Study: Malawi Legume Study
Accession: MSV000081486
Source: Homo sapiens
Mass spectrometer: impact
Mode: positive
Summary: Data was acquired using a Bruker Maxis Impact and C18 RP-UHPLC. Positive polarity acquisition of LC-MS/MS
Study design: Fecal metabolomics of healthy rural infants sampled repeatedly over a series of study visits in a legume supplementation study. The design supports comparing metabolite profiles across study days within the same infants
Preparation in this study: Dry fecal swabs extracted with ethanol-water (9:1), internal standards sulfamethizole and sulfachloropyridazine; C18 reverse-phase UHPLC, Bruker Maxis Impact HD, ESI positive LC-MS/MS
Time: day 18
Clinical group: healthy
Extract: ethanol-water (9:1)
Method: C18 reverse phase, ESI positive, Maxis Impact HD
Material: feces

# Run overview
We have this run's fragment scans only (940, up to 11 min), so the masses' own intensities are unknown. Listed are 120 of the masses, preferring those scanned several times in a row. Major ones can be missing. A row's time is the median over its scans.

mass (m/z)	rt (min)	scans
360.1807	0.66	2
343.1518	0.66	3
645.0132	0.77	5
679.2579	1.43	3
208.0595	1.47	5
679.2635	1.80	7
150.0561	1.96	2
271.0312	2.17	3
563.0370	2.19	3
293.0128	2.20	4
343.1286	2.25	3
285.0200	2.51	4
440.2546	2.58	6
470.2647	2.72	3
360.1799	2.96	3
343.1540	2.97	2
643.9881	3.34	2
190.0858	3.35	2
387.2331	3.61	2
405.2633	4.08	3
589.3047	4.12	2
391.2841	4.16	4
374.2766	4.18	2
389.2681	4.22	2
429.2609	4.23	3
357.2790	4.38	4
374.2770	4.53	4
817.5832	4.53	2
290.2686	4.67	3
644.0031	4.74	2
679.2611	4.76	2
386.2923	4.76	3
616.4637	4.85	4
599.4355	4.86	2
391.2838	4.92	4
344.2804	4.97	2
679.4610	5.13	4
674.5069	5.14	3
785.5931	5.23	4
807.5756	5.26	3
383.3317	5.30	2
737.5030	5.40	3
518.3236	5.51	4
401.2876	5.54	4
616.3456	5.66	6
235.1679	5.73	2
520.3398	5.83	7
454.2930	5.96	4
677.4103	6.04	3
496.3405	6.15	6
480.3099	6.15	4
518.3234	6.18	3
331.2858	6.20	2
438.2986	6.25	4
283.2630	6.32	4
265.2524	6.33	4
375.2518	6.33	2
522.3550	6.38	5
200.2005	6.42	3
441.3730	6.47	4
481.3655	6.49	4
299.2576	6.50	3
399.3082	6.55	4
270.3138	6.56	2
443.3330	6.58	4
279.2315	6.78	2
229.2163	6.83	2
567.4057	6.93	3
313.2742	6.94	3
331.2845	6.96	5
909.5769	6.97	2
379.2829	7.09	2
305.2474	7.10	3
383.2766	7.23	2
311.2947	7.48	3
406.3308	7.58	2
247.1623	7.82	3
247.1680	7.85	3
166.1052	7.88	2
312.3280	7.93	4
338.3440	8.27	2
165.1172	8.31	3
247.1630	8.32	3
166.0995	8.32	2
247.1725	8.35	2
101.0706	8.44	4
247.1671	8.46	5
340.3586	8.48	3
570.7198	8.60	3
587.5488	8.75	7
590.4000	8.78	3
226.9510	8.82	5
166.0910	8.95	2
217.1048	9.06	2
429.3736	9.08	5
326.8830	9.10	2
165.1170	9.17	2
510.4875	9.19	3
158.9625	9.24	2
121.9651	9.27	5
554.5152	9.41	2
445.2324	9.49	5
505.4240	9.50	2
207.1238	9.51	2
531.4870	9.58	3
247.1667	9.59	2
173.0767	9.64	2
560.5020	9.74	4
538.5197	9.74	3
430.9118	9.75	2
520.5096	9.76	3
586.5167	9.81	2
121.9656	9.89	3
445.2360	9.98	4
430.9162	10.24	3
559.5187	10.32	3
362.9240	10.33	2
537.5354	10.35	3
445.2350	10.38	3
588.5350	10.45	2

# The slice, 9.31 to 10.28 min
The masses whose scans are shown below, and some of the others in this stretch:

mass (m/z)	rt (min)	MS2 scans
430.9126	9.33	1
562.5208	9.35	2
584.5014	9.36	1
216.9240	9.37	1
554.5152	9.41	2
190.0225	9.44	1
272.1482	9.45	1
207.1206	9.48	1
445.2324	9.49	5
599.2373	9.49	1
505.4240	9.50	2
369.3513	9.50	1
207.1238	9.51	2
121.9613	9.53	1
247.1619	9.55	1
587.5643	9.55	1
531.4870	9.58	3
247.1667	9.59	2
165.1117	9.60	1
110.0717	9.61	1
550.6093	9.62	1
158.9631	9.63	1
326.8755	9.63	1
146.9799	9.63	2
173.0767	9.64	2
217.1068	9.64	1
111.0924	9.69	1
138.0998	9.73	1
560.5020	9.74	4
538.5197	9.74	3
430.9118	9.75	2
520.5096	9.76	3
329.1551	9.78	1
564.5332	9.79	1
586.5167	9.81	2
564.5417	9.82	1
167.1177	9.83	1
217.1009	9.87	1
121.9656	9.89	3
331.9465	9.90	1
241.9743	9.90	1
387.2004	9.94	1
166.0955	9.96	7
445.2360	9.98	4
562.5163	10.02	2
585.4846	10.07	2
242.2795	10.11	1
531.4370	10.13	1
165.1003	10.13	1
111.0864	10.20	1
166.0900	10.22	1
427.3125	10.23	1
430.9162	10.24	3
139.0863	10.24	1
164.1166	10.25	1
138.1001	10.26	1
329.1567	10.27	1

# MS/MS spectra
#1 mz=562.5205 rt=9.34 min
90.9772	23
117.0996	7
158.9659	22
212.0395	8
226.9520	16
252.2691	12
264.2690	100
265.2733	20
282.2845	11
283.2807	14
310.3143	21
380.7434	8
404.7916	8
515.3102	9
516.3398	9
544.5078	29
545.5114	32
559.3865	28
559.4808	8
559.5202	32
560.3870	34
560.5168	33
Ion C36H68NO3+, likely [M+H]+ of C36H67NO3; structure open.

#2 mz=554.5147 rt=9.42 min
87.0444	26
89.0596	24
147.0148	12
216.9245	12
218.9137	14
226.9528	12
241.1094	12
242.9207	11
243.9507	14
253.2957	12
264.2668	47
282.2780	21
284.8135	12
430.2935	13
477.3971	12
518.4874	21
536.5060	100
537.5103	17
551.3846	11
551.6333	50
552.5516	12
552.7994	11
Likely the lipid Cer 34:1;O3 (C34H67NO4, [M+H]+).

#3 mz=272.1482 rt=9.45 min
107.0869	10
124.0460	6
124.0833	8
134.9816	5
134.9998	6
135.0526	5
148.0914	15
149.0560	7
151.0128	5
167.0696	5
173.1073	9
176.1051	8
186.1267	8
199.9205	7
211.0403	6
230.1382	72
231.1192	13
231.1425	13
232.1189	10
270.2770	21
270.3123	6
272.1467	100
Losses from the precursor: C2H2O to 230.1382. Candidate ion formulas, none certain: C13H22NO5+, score 0.10. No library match.

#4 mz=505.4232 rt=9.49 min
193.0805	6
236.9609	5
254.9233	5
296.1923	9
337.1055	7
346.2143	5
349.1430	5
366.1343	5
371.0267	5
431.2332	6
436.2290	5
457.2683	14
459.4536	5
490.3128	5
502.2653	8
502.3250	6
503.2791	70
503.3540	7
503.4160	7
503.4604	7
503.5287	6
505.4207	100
Composition C30H58NaO4+; not identified further. This ion alone may not settle the call.

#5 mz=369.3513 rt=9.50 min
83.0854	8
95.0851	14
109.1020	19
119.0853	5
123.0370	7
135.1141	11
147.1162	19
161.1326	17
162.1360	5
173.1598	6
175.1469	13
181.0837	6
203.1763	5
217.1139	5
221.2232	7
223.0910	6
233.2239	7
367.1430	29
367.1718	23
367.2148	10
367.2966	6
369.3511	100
Best ion formula, uncertain: C27H45+.

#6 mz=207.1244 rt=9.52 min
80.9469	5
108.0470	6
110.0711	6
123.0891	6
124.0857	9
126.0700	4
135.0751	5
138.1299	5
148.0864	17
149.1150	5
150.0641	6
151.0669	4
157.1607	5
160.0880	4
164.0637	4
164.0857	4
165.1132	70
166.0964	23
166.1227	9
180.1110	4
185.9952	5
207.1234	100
Best ion formula, uncertain: C10H15N4O+. (p = 0.88).
Peaks:
- 110.0711 C5H8N3+ (C5H7NO lost)
- 148.0864 C8H10N3+ (C2H5NO lost)
- 160.0880 C9H10N3+ (CH5NO lost)
- 165.1132 C8H13N4+ (C2H2O lost)
- 166.0964 C8H12N3O+ (C2H3N lost)
- 207.1234 C10H15N4O+ precursor

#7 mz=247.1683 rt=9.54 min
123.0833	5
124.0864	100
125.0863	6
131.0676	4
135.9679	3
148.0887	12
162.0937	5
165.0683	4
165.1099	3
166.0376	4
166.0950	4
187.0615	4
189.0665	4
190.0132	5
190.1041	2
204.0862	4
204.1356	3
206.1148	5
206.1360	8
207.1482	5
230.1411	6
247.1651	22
Best ion formula, uncertain: C12H19N6+. A better scan would help confirm this. (p = 0.74).
Peaks:
- 124.0864 C6H10N3+ (C6H9N3 lost)
- 230.1411 C12H16N5+ (NH3 lost)
- 247.1651 C12H19N6+ precursor

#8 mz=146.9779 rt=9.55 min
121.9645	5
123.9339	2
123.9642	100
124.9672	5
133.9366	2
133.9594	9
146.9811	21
Likely inorganic or metal-containing ion. (p = 0.80)

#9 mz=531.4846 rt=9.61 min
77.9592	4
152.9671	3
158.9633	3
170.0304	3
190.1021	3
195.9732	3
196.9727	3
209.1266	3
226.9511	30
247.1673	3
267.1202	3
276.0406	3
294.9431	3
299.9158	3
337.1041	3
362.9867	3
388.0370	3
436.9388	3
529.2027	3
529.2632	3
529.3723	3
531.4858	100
Composition C32H64N2NaO2+; not identified further. This ion alone may not settle the call.

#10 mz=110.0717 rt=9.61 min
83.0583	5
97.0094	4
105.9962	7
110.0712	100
Best ion formula, uncertain: C5H8N3+. A better scan would help confirm this.

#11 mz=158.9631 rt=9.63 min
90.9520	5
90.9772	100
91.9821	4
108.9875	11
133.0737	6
Likely salt cluster ion. (p = 0.97)

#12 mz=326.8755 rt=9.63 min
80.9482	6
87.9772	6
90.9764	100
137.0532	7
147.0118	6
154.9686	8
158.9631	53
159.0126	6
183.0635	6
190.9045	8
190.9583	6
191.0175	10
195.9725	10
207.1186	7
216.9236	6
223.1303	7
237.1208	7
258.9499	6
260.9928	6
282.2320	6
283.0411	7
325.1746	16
Probably not a sample metabolite as such: salt cluster ion, C2H6O6Cl2Na4K+. A better scan would help confirm this. (p = 0.92)

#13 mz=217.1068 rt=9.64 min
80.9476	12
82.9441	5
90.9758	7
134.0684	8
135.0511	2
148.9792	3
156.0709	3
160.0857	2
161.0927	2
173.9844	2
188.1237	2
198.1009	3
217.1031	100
Likely inorganic or metal-containing ion. A better scan would help confirm this. (p = 0.71)

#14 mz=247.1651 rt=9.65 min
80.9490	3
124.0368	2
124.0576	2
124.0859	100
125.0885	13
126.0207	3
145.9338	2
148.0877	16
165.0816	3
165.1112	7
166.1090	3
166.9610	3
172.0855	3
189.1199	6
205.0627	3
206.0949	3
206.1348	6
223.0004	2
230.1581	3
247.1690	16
Best ion formula, uncertain: C12H19N6+. A better scan would help confirm this. (p = 0.70).
Peaks:
- 124.0859 C6H10N3+ (C6H9N3 lost)
- 148.0877 C8H10N3+ (C4H9N3 lost)
- 247.1690 C12H19N6+ precursor

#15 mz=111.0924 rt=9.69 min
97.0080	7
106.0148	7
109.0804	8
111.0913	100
Best ion formula, uncertain: C6H11N2+.

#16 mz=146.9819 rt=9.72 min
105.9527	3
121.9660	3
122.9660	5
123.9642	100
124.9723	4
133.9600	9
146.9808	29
Likely inorganic or metal-containing ion. (p = 0.80)

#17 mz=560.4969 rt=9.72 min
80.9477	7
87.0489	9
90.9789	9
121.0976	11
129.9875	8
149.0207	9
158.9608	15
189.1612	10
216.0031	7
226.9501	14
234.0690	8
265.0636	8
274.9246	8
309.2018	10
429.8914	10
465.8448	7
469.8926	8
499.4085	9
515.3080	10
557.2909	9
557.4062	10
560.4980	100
Best ion formula, uncertain: C34H67NNaO3+. This ion alone may not settle the call.

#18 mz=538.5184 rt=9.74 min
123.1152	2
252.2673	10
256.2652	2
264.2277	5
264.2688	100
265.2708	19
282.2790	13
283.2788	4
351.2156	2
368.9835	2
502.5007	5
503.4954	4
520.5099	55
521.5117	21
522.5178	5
Level 3: Cer 18:1;O2/16:0 | C34H67NO3 | [M+H]+.
Peaks:
- 252.2673 C17H34N+
- 264.2688 C18H34N+
- 282.2790 C18H36NO+
- 502.5007 C34H64NO+ (2 H2O lost)
- 520.5099 C34H66NO2+ (H2O lost)

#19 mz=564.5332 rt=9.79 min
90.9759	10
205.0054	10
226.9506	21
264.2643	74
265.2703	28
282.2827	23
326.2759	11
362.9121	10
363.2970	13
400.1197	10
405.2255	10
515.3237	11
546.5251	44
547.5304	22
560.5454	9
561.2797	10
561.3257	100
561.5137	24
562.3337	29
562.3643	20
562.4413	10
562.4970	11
Best ion formula, uncertain: C36H70NO3+. Some main peaks are unassigned, so the spectrum may be mixed.

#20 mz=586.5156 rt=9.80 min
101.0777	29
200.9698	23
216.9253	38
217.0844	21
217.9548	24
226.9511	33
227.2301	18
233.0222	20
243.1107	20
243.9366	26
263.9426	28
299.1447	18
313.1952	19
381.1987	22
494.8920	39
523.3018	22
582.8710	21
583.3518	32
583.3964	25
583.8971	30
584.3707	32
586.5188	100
Best ion formula, uncertain: C36H69NNaO3+. This ion alone may not settle the call. Some main peaks are unassigned, so the spectrum may be mixed.

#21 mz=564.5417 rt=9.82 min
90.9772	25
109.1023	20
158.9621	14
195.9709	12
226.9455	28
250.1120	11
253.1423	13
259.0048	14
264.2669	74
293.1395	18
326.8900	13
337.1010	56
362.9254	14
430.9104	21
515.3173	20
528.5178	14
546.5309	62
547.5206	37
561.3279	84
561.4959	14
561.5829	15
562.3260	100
Losses from the precursor: H2O to 546.5309, 2 H2O to 528.5178. By mass alone: 109.1023 C8H13+. No confident formula. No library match.

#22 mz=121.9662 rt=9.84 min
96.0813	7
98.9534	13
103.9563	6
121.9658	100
Likely inorganic or metal-containing ion. (p = 0.80)

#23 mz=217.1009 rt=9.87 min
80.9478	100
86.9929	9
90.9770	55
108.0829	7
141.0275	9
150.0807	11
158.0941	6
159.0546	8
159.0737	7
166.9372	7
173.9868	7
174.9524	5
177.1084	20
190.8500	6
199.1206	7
Likely inorganic or metal-containing ion. A better scan would help confirm this. (p = 0.58)

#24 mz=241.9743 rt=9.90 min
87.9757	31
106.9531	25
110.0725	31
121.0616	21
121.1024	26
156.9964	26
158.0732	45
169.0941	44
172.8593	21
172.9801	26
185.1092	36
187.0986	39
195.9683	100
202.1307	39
Losses from the precursor: CH2O2 to 195.9683. No confident formula. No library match.

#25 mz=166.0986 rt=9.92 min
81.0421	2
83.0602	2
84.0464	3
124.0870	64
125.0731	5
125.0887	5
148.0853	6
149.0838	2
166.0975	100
Best ion formula, uncertain: C8H12N3O+. A better scan would help confirm this. (p = 0.72).
Peaks:
- 124.0870 C6H10N3+ (C2H2O lost)
- 166.0975 C8H12N3O+ precursor
Structure candidates for C8H11N3O [M+H]+, most likely first:
- CC(=O)Nc1cnc(C)nc1C (in silico): 0.05
- N-(2,5-dimethylpyrimidin-4-yl)acetamide, CC(=O)Nc1nc(C)ncc1C (in silico): 0.04
- N-(4,6-dimethylpyrimidin-2-yl)acetamide, CC(=O)Nc1nc(C)cc(C)n1: 0.04
- 1-(4,6-dimethyl-1,3,5-triazin-2-yl)propan-2-one, CC(=O)Cc1nc(C)nc(C)n1: 0.04
- not listed: 0.83

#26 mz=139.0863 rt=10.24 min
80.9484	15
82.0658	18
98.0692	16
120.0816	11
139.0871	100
Ion C7H11N2O+, likely [M+H]+ of C7H10N2O; structure open.

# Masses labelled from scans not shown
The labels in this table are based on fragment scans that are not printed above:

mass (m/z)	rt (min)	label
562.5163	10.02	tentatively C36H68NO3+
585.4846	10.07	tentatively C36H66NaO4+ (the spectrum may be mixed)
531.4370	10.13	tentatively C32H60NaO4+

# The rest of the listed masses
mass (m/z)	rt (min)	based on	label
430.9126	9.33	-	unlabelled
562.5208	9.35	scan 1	probably C36H67NO3 [M+H]+
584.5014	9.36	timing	probably [M+Na]+ of the molecule that gives 562.5208 (C36H67NO3)
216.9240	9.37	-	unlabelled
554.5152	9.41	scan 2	likely Cer 34:1;O3, C34H67NO4 [M+H]+
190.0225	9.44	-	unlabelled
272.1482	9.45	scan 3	unlabelled
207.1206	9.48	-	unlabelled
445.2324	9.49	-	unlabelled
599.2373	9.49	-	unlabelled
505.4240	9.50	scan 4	probably C30H58NaO4+
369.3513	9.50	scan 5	tentatively C27H45+
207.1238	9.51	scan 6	tentatively C10H15N4O+
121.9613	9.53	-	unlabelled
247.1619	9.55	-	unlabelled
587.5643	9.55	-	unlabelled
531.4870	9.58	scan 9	probably C32H64N2NaO2+
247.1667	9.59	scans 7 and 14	tentatively C12H19N6+
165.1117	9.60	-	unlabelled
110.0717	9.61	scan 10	tentatively C5H8N3+
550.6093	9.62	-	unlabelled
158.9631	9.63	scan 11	probably a salt cluster ion
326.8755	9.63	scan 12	probably a salt cluster ion
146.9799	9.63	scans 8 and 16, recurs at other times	probably an inorganic or metal-containing ion (perhaps background, or a peak's tail)
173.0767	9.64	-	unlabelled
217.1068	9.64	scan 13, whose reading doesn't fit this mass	unlabelled
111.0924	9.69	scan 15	tentatively C6H11N2+
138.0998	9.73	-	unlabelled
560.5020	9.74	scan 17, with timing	probably [M+Na]+ of the molecule that gives 538.5197 (Cer 18:1;O2/16:0)
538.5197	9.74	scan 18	Cer 18:1;O2/16:0, C34H67NO3 [M+H]+
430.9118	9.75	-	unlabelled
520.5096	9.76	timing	probably [M+H-H2O]+ of the molecule that gives 538.5197 (Cer 18:1;O2/16:0)
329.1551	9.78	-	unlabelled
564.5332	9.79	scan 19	tentatively C36H70NO3+ (the spectrum may be mixed)
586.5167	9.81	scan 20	tentatively C36H69NNaO3+ (the spectrum may be mixed)
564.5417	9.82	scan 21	unlabelled
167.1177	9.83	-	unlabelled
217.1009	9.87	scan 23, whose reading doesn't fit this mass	unlabelled
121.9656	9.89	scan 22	probably an inorganic or metal-containing ion
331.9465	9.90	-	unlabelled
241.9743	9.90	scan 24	unlabelled
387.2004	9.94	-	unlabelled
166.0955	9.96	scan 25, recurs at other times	tentatively C8H12N3O+ (perhaps background, or a peak's tail)
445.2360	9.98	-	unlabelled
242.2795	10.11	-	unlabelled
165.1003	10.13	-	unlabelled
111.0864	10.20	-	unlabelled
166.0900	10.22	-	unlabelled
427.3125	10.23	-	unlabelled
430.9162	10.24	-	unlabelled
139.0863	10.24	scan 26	probably C7H10N2O [M+H]+
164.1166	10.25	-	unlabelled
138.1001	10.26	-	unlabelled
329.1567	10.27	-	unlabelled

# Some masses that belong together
- At 9.35 min, 2 masses probably come from one molecule, C36H67NO3: 562.5208 [M+H]+ and 584.5014 [M+Na]+.
- At 9.74 min, 3 masses probably come from one molecule, Cer 18:1;O2/16:0 (C34H67NO3): 538.5197 [M+H]+, 560.5020 [M+Na]+ and 520.5096 [M+H-H2O]+.